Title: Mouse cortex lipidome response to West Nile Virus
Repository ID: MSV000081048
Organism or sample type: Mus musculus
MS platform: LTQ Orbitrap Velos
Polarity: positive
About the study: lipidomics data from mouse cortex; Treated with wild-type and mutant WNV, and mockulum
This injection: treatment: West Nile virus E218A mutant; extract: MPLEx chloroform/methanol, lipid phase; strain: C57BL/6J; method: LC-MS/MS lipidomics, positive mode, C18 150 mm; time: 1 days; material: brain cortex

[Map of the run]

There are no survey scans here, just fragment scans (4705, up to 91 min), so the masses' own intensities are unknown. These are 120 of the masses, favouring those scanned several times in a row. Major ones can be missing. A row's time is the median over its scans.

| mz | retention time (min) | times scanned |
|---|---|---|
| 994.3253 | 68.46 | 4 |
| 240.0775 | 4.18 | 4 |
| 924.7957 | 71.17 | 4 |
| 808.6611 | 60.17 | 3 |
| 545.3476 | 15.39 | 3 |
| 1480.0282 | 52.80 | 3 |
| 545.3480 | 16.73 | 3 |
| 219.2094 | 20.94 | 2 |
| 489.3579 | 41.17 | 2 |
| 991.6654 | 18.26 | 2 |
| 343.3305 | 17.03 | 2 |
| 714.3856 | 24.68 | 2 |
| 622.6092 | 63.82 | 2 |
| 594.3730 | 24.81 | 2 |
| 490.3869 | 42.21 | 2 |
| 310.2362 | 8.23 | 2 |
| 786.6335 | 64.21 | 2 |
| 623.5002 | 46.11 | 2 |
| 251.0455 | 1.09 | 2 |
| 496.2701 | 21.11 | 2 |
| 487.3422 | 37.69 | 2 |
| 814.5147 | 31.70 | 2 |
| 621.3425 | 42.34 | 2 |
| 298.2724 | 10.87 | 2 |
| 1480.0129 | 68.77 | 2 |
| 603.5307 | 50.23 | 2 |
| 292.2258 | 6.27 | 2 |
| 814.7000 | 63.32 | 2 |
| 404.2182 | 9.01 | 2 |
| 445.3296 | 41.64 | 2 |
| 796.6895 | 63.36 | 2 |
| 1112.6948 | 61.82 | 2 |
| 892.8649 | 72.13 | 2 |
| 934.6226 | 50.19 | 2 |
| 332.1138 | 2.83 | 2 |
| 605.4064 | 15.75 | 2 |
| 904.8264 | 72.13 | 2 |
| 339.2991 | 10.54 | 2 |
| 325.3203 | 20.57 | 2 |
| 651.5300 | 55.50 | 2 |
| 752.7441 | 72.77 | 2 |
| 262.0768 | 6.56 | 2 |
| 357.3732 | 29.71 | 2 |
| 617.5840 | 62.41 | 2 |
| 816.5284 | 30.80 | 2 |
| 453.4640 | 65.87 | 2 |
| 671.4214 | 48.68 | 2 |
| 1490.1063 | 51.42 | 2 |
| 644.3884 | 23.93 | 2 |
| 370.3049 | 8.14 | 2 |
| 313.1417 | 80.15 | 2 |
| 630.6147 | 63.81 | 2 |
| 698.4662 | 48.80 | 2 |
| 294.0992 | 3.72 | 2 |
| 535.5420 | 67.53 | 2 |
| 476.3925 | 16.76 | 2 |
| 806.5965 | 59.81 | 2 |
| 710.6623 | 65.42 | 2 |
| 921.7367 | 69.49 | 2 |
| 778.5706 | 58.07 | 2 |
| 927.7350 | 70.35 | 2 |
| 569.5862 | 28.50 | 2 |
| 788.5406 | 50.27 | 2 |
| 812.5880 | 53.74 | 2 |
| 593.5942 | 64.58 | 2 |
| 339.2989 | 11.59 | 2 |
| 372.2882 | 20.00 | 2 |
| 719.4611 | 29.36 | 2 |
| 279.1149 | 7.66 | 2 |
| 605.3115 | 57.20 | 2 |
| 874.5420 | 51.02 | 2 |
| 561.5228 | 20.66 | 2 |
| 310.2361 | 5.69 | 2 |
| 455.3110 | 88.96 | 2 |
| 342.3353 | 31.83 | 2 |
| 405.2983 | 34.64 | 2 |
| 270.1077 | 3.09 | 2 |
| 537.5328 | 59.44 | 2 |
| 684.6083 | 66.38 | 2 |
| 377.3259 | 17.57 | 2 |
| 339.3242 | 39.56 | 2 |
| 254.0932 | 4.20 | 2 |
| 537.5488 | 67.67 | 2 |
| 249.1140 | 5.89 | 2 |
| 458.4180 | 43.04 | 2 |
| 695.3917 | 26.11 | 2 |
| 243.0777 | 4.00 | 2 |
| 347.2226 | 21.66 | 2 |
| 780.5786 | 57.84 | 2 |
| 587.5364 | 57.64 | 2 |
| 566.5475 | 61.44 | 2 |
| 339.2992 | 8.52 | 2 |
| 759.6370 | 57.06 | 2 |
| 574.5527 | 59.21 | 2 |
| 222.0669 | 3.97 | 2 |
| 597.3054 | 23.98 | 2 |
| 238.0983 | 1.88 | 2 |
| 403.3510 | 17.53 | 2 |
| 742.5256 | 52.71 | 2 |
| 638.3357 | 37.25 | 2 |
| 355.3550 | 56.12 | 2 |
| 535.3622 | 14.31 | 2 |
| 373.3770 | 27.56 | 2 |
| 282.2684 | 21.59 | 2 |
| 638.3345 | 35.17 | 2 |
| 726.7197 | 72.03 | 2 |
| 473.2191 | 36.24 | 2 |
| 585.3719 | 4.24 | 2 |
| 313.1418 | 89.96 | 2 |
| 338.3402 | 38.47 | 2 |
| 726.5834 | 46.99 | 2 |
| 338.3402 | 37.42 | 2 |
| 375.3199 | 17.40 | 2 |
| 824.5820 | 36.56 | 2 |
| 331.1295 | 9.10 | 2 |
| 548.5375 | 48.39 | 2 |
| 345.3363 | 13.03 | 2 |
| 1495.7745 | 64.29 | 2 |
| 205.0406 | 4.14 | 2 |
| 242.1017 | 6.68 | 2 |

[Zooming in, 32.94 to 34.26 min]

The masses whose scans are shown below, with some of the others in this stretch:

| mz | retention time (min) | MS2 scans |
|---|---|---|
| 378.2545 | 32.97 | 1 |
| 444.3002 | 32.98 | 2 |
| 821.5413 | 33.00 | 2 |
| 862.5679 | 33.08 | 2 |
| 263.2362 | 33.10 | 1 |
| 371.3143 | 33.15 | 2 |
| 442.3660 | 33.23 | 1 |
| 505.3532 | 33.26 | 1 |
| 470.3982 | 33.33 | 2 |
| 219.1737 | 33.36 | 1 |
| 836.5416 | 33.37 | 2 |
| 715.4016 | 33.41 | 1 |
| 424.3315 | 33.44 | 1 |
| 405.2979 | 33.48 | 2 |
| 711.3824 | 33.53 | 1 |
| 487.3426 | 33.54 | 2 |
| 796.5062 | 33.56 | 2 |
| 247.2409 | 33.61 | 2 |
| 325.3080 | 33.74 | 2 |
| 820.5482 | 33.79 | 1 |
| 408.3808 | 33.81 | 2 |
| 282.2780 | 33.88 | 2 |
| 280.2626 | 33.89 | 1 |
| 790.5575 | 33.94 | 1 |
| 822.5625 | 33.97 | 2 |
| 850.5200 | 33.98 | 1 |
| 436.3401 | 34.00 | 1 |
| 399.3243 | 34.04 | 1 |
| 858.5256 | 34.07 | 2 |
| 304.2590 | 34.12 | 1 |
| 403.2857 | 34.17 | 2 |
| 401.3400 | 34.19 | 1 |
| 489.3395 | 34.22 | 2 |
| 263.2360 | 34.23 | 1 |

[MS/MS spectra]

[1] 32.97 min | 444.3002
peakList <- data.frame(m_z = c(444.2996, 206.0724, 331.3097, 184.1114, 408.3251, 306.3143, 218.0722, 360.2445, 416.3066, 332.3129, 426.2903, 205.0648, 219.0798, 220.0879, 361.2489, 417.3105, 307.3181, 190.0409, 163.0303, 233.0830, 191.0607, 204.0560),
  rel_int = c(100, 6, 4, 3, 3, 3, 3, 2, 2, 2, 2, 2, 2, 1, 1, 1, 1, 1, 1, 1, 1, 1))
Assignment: Precursor loses H2O to 426.2903, CO to 416.3066, HCl to 408.3251. No confident formula. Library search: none.

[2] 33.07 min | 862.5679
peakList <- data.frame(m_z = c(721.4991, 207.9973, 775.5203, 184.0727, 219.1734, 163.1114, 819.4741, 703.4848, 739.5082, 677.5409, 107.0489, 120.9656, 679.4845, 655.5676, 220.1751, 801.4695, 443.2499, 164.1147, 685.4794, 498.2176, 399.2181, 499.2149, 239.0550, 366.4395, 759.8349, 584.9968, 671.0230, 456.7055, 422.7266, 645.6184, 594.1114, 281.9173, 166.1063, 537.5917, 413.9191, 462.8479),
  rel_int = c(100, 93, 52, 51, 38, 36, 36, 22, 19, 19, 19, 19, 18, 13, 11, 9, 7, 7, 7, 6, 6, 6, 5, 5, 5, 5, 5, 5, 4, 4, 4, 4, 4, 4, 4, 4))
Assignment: Fragments with one fitting formula: 163.1114 C11H15O+, 107.0489 C7H7O+. No confident formula. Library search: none.

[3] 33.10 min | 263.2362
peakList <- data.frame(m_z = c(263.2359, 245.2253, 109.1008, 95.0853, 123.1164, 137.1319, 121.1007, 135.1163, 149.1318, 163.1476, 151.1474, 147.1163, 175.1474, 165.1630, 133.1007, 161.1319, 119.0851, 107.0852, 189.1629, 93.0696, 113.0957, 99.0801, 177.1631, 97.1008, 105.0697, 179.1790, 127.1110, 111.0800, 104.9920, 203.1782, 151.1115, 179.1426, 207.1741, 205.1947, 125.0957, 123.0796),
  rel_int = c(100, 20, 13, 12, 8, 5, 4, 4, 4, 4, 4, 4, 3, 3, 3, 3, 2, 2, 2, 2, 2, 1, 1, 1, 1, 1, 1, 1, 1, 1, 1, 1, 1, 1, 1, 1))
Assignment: Composition C18H31O+; not identified further. Estimated probability 1.00. Likely class: Fatty Acyls.
Annotated peaks: 93.0696 = C7H9+ (loss of C11H22O) | 95.0853 = C7H11+ (loss of C11H20O) | 97.1008 = C7H13+ (loss of C11H18O) | 99.0801 = C6H11O+ (loss of C12H20) | 105.0697 = C8H9+ (loss of C10H22O) | 107.0852 = C8H11+ (loss of C10H20O) | 109.1008 = C8H13+ (loss of C10H18O) | 111.0800 = C7H11O+ (loss of C11H20) | 113.0957 = C7H13O+ (loss of C11H18) | 119.0851 = C9H11+ (loss of C9H20O) | 121.1007 = C9H13+ (loss of C9H18O) | 123.1164 = C9H15+ (loss of C9H16O) | 127.1110 = C8H15O+ (loss of C10H16) | 133.1007 = C10H13+ (loss of C8H18O) | 135.1163 = C10H15+ (loss of C8H16O) | 137.1319 = C10H17+ (loss of C8H14O) | 147.1163 = C11H15+ (loss of C7H16O) | 149.1318 = C11H17+ (loss of C7H14O) | 151.1474 = C11H19+ (loss of C7H12O) | 161.1319 = C12H17+ (loss of C6H14O) | 163.1476 = C12H19+ (loss of C6H12O) | 165.1630 = C12H21+ (loss of C6H10O) | 175.1474 = C13H19+ (loss of C5H12O) | 177.1631 = C13H21+ (loss of C5H10O) | 179.1790 = C13H23+ (loss of C5H8O) | 189.1629 = C14H21+ (loss of C4H10O) | 203.1782 = C15H23+ (loss of C3H8O) | 245.2253 = C18H29+ (loss of H2O) | 263.2359 = C18H31O+ precursor

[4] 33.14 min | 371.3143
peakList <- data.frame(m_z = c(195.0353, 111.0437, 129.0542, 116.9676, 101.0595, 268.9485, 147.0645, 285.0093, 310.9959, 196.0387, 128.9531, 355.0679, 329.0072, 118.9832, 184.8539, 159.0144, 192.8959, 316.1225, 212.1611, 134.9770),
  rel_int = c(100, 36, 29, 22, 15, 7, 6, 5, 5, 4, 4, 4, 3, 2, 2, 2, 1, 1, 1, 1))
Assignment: Composition C22H43O4+; not identified further. Some main peaks are unassigned, so the spectrum may be mixed.

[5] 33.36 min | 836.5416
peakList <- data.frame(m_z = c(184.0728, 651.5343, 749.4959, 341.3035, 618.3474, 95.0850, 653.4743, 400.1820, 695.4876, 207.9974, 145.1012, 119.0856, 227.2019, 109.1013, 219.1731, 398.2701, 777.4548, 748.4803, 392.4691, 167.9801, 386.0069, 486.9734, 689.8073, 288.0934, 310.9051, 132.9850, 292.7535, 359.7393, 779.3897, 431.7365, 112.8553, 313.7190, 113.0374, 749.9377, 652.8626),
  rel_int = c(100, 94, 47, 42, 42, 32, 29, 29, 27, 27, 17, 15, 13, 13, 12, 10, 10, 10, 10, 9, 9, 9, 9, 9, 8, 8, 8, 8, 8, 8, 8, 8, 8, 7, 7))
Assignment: phosphatidylserine; PS 40:6; C46H78NO10P; [M+H]+. Sum composition; the individual chains are not resolved.
Annotated peaks: 95.0850 = C7H11+ | 109.1013 = C8H13+ | 113.0374 = C9H5+ | 119.0856 = C9H11+ | 145.1012 = C11H13+ | 219.1731 = C15H23O+ | 341.3035 = C21H41O3+ | 651.5343 = C43H71O4+ (loss of C3H8NO6P) | 695.4876 = C43H67O7+ | 748.4803 = C46H69O6P+•

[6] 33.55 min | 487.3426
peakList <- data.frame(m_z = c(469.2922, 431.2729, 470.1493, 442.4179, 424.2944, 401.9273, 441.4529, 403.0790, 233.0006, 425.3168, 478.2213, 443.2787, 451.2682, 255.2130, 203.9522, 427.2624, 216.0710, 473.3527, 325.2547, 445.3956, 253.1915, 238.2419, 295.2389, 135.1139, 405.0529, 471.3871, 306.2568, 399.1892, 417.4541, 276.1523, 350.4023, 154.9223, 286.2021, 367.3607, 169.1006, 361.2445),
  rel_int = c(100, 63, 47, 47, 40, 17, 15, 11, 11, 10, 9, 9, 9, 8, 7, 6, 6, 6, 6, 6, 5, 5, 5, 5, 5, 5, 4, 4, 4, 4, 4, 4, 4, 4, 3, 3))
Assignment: Tentative composition C30H48ClN2O+. This scan alone may not settle the call.

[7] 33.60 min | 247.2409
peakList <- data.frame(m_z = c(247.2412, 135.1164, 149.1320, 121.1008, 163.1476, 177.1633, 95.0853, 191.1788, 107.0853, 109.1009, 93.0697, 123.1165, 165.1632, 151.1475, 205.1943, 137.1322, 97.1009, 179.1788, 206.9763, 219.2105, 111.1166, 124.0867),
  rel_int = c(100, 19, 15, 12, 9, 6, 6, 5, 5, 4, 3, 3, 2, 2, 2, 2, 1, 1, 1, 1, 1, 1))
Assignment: Composition C18H31+; not identified further. Estimated probability 1.00.
Annotated peaks: 93.0697 = C7H9+ (loss of C11H22) | 95.0853 = C7H11+ (loss of C11H20) | 97.1009 = C7H13+ (loss of C11H18) | 107.0853 = C8H11+ (loss of C10H20) | 109.1009 = C8H13+ (loss of C10H18) | 121.1008 = C9H13+ (loss of C9H18) | 123.1165 = C9H15+ (loss of C9H16) | 135.1164 = C10H15+ (loss of C8H16) | 137.1322 = C10H17+ (loss of C8H14) | 149.1320 = C11H17+ (loss of C7H14) | 151.1475 = C11H19+ (loss of C7H12) | 163.1476 = C12H19+ (loss of C6H12) | 165.1632 = C12H21+ (loss of C6H10) | 177.1633 = C13H21+ (loss of C5H10) | 179.1788 = C13H23+ (loss of C5H8) | 191.1788 = C14H23+ (loss of C4H8) | 205.1943 = C15H25+ (loss of C3H6) | 247.2412 = C18H31+ precursor

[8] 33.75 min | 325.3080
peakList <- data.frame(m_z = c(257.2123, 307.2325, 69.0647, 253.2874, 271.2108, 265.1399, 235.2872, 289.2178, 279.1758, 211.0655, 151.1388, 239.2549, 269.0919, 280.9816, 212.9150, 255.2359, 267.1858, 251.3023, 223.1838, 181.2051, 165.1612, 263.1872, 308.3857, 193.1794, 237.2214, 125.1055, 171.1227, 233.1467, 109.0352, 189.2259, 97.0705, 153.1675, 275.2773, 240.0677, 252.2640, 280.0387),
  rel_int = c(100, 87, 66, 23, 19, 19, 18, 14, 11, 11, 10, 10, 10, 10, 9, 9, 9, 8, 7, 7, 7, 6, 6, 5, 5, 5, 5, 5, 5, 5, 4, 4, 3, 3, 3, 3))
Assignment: Tentative composition C21H41O2+. This scan alone may not settle the call. Some main peaks are unassigned, so the spectrum may be mixed.

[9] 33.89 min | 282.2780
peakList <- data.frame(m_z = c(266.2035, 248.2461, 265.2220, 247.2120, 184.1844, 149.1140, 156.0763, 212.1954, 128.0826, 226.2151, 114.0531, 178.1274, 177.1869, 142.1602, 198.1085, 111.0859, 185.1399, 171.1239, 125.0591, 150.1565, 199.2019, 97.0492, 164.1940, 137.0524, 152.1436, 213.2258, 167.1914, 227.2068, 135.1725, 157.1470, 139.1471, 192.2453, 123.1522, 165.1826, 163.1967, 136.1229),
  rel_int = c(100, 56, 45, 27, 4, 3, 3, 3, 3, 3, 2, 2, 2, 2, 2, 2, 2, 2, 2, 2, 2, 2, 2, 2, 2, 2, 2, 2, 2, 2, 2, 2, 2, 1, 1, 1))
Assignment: Tentative composition C18H36NO+. This scan alone may not settle the call. Some main peaks are unassigned, so the spectrum may be mixed.

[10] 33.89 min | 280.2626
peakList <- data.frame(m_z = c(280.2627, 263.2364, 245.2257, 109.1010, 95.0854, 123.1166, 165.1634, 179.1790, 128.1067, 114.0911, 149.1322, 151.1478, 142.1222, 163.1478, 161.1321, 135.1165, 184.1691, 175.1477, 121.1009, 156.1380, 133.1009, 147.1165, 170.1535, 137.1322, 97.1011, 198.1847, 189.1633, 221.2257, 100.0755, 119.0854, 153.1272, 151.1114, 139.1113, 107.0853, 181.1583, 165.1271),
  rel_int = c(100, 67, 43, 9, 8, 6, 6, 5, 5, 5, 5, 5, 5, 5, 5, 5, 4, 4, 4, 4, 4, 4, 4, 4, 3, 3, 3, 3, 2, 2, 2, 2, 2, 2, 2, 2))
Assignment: Composition C18H34NO+; not identified further. Estimated probability 1.00. Likely class: Fatty Acyls.
Annotated peaks: 95.0854 = C7H11+ (loss of C11H23NO) | 97.1011 = C7H13+ (loss of C11H21NO) | 109.1010 = C8H13+ (loss of C10H21NO) | 114.0911 = C6H12NO+ (loss of C12H22) | 121.1009 = C9H13+ (loss of C9H21NO) | 123.1166 = C9H15+ (loss of C9H19NO) | 128.1067 = C7H14NO+ (loss of C11H20) | 133.1009 = C10H13+ | 135.1165 = C10H15+ (loss of C8H19NO) | 137.1322 = C10H17+ (loss of C8H17NO) | 142.1222 = C8H16NO+ (loss of C10H18) | 147.1165 = C11H15+ | 149.1322 = C11H17+ (loss of C7H17NO) | 151.1478 = C11H19+ (loss of C7H15NO) | 156.1380 = C9H18NO+ (loss of C9H16) | 163.1478 = C12H19+ (loss of C6H15NO) | 165.1634 = C12H21+ (loss of C6H13NO) | 170.1535 = C10H20NO+ (loss of C8H14) | 179.1790 = C13H23+ (loss of C5H11NO) | 184.1691 = C11H22NO+ (loss of C7H12) | 198.1847 = C12H24NO+ (loss of C6H10) | 245.2257 = C18H29+ (loss of H2O + NH3) | 263.2364 = C18H31O+ (loss of NH3) | 280.2627 = C18H34NO+ precursor

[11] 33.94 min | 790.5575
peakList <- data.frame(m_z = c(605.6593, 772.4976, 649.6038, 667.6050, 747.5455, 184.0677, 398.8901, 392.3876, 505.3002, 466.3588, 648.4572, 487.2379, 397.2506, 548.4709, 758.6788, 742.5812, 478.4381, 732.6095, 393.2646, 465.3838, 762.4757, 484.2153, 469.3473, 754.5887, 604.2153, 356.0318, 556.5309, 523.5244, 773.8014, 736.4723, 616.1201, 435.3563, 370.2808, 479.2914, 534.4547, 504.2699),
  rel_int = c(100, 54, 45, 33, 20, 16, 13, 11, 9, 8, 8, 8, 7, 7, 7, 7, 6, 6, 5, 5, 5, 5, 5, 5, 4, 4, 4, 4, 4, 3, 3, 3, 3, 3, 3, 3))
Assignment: Tentative composition C42H81NO10P+. This scan alone may not settle the call.

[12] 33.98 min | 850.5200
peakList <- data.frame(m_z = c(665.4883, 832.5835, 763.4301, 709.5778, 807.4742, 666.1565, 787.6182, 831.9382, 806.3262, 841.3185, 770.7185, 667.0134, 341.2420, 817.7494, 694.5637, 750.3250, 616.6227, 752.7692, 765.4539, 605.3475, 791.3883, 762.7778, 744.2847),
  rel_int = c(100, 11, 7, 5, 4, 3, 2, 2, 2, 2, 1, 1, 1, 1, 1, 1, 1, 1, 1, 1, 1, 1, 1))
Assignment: Tentative composition C46H77NO11P+. Estimated probability 0.89. Likely class: Glycerophospholipids. This scan alone may not settle the call.
Annotated peaks: 665.4883 = C39H70O6P+ (loss of C7H7NO5)

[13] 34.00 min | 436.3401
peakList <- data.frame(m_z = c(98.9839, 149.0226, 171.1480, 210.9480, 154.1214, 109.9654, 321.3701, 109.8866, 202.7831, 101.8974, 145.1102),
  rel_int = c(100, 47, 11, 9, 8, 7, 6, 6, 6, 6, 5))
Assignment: Tentative composition C26H46NO4+. This scan alone may not settle the call. Some main peaks are unassigned, so the spectrum may be mixed.

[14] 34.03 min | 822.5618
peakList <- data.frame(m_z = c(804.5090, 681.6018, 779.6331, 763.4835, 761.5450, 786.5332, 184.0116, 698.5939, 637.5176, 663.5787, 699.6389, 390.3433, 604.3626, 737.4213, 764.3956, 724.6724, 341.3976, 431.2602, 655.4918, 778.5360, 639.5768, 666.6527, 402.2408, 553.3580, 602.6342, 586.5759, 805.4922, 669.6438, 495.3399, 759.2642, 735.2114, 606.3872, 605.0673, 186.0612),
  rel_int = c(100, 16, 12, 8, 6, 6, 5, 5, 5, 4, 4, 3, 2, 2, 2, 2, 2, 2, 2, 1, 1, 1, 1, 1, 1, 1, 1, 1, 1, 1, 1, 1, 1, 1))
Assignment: Tentative composition C46H81NO9P+. This scan alone may not settle the call. Some main peaks are unassigned, so the spectrum may be mixed.

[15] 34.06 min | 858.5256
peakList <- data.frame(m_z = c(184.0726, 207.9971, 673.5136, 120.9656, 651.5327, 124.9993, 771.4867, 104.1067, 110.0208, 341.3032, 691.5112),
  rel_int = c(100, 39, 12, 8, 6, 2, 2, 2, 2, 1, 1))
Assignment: Composition C46H78NNaO10P+; not identified further. Estimated probability 0.94. Likely class: Glycerophospholipids.
Annotated peaks: 207.9971 = C3H8NNaO6P+

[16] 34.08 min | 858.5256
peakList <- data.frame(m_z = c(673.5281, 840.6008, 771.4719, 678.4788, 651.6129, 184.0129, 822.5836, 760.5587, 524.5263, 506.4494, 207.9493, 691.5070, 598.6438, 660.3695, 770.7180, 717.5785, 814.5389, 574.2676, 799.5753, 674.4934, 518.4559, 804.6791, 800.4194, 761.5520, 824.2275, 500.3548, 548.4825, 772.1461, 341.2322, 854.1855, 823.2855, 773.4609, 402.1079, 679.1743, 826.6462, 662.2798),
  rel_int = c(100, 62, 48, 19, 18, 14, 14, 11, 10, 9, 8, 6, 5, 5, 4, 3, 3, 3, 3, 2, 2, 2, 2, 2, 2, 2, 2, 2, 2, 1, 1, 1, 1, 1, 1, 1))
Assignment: Composition C46H78NNaO10P+; not identified further. This scan alone may not settle the call.

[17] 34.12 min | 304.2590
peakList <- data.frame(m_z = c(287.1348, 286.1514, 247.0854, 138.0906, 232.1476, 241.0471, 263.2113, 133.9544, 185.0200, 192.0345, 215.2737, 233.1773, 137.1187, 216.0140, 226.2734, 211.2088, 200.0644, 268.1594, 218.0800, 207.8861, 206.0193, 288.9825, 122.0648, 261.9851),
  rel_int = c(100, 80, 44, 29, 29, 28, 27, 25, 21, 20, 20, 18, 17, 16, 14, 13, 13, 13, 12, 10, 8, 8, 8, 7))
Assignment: Composition C18H35NNaO+; not identified further. Another ion of the same compound would help confirm this.

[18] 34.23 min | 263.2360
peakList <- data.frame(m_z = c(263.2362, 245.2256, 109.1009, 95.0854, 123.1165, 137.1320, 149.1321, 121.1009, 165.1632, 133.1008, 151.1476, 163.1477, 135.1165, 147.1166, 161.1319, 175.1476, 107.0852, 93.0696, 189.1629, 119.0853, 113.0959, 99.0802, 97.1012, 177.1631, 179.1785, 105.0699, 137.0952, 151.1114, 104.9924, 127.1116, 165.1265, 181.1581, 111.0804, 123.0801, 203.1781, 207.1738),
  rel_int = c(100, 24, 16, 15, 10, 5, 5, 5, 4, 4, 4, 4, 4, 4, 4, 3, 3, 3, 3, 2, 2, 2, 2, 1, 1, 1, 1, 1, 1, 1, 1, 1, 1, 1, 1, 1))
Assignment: Composition C18H31O+; not identified further. Estimated probability 1.00. Likely class: Fatty Acyls.
Annotated peaks: 93.0696 = C7H9+ (loss of C11H22O) | 95.0854 = C7H11+ (loss of C11H20O) | 97.1012 = C7H13+ (loss of C11H18O) | 99.0802 = C6H11O+ (loss of C12H20) | 105.0699 = C8H9+ (loss of C10H22O) | 107.0852 = C8H11+ (loss of C10H20O) | 109.1009 = C8H13+ (loss of C10H18O) | 111.0804 = C7H11O+ (loss of C11H20) | 113.0959 = C7H13O+ (loss of C11H18) | 119.0853 = C9H11+ (loss of C9H20O) | 121.1009 = C9H13+ (loss of C9H18O) | 123.0801 = C8H11O+ (loss of C10H20) | 123.1165 = C9H15+ (loss of C9H16O) | 127.1116 = C8H15O+ (loss of C10H16) | 133.1008 = C10H13+ (loss of C8H18O) | 135.1165 = C10H15+ (loss of C8H16O) | 137.0952 = C9H13O+ (loss of C9H18) | 137.1320 = C10H17+ (loss of C8H14O) | 147.1166 = C11H15+ (loss of C7H16O) | 149.1321 = C11H17+ (loss of C7H14O) | 151.1114 = C10H15O+ (loss of C8H16) | 151.1476 = C11H19+ (loss of C7H12O) | 161.1319 = C12H17+ (loss of C6H14O) | 163.1477 = C12H19+ (loss of C6H12O) | 165.1265 = C11H17O+ (loss of C7H14) | 165.1632 = C12H21+ (loss of C6H10O) | 175.1476 = C13H19+ (loss of C5H12O) | 177.1631 = C13H21+ (loss of C5H10O) | 179.1785 = C13H23+ (loss of C5H8O) | 181.1581 = C12H21O+ (loss of C6H10) | 189.1629 = C14H21+ (loss of C4H10O) | 203.1781 = C15H23+ (loss of C3H8O) | 245.2256 = C18H29+ (loss of H2O) | 263.2362 = C18H31O+ precursor

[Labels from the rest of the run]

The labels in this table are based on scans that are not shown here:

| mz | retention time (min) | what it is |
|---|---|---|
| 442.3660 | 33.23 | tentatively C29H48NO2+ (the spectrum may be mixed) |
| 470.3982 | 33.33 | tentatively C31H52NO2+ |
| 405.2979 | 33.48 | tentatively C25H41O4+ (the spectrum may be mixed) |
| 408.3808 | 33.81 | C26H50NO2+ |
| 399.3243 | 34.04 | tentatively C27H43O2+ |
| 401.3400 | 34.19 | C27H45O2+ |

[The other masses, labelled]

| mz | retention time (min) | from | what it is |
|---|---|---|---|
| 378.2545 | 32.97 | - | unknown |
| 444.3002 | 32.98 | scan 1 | unknown |
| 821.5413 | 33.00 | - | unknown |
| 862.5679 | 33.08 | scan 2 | unknown |
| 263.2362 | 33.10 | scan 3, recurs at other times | C18H31O+ (perhaps background, or a peak's tail) |
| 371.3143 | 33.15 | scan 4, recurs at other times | probably C22H43O4+ (the spectrum may be mixed) (perhaps background, or a peak's tail) |
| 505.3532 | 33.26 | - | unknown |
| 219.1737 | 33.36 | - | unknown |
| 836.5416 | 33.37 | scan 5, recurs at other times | PS 40:6, C46H78NO10P [M+H]+ (perhaps background, or a peak's tail) |
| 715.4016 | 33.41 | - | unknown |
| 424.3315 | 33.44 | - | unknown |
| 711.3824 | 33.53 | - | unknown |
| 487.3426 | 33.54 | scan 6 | tentatively C30H48ClN2O+ |
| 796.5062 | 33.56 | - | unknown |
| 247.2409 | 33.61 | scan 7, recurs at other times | C18H31+ (perhaps background, or a peak's tail) |
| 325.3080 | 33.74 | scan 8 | tentatively C21H41O2+ (the spectrum may be mixed) |
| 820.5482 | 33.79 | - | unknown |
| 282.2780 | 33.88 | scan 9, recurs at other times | tentatively C18H36NO+ (the spectrum may be mixed) (perhaps background, or a peak's tail) |
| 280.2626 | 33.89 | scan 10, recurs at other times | C18H34NO+ (perhaps background, or a peak's tail) |
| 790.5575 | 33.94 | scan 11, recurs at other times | tentatively C42H81NO10P+ (perhaps background, or a peak's tail) |
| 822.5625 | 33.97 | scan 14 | tentatively C46H81NO9P+ (the spectrum may be mixed) |
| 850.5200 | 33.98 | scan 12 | tentatively C46H77NO11P+ |
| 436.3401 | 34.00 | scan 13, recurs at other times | tentatively C26H46NO4+ (the spectrum may be mixed) (perhaps background, or a peak's tail) |
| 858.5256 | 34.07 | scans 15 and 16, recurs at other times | C46H78NNaO10P+ (perhaps background, or a peak's tail) |
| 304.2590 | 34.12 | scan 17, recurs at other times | probably C18H35NNaO+ (perhaps background, or a peak's tail) |
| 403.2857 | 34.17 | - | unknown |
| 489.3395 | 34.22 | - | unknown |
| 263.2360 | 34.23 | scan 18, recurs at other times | C18H31O+ (perhaps background, or a peak's tail) |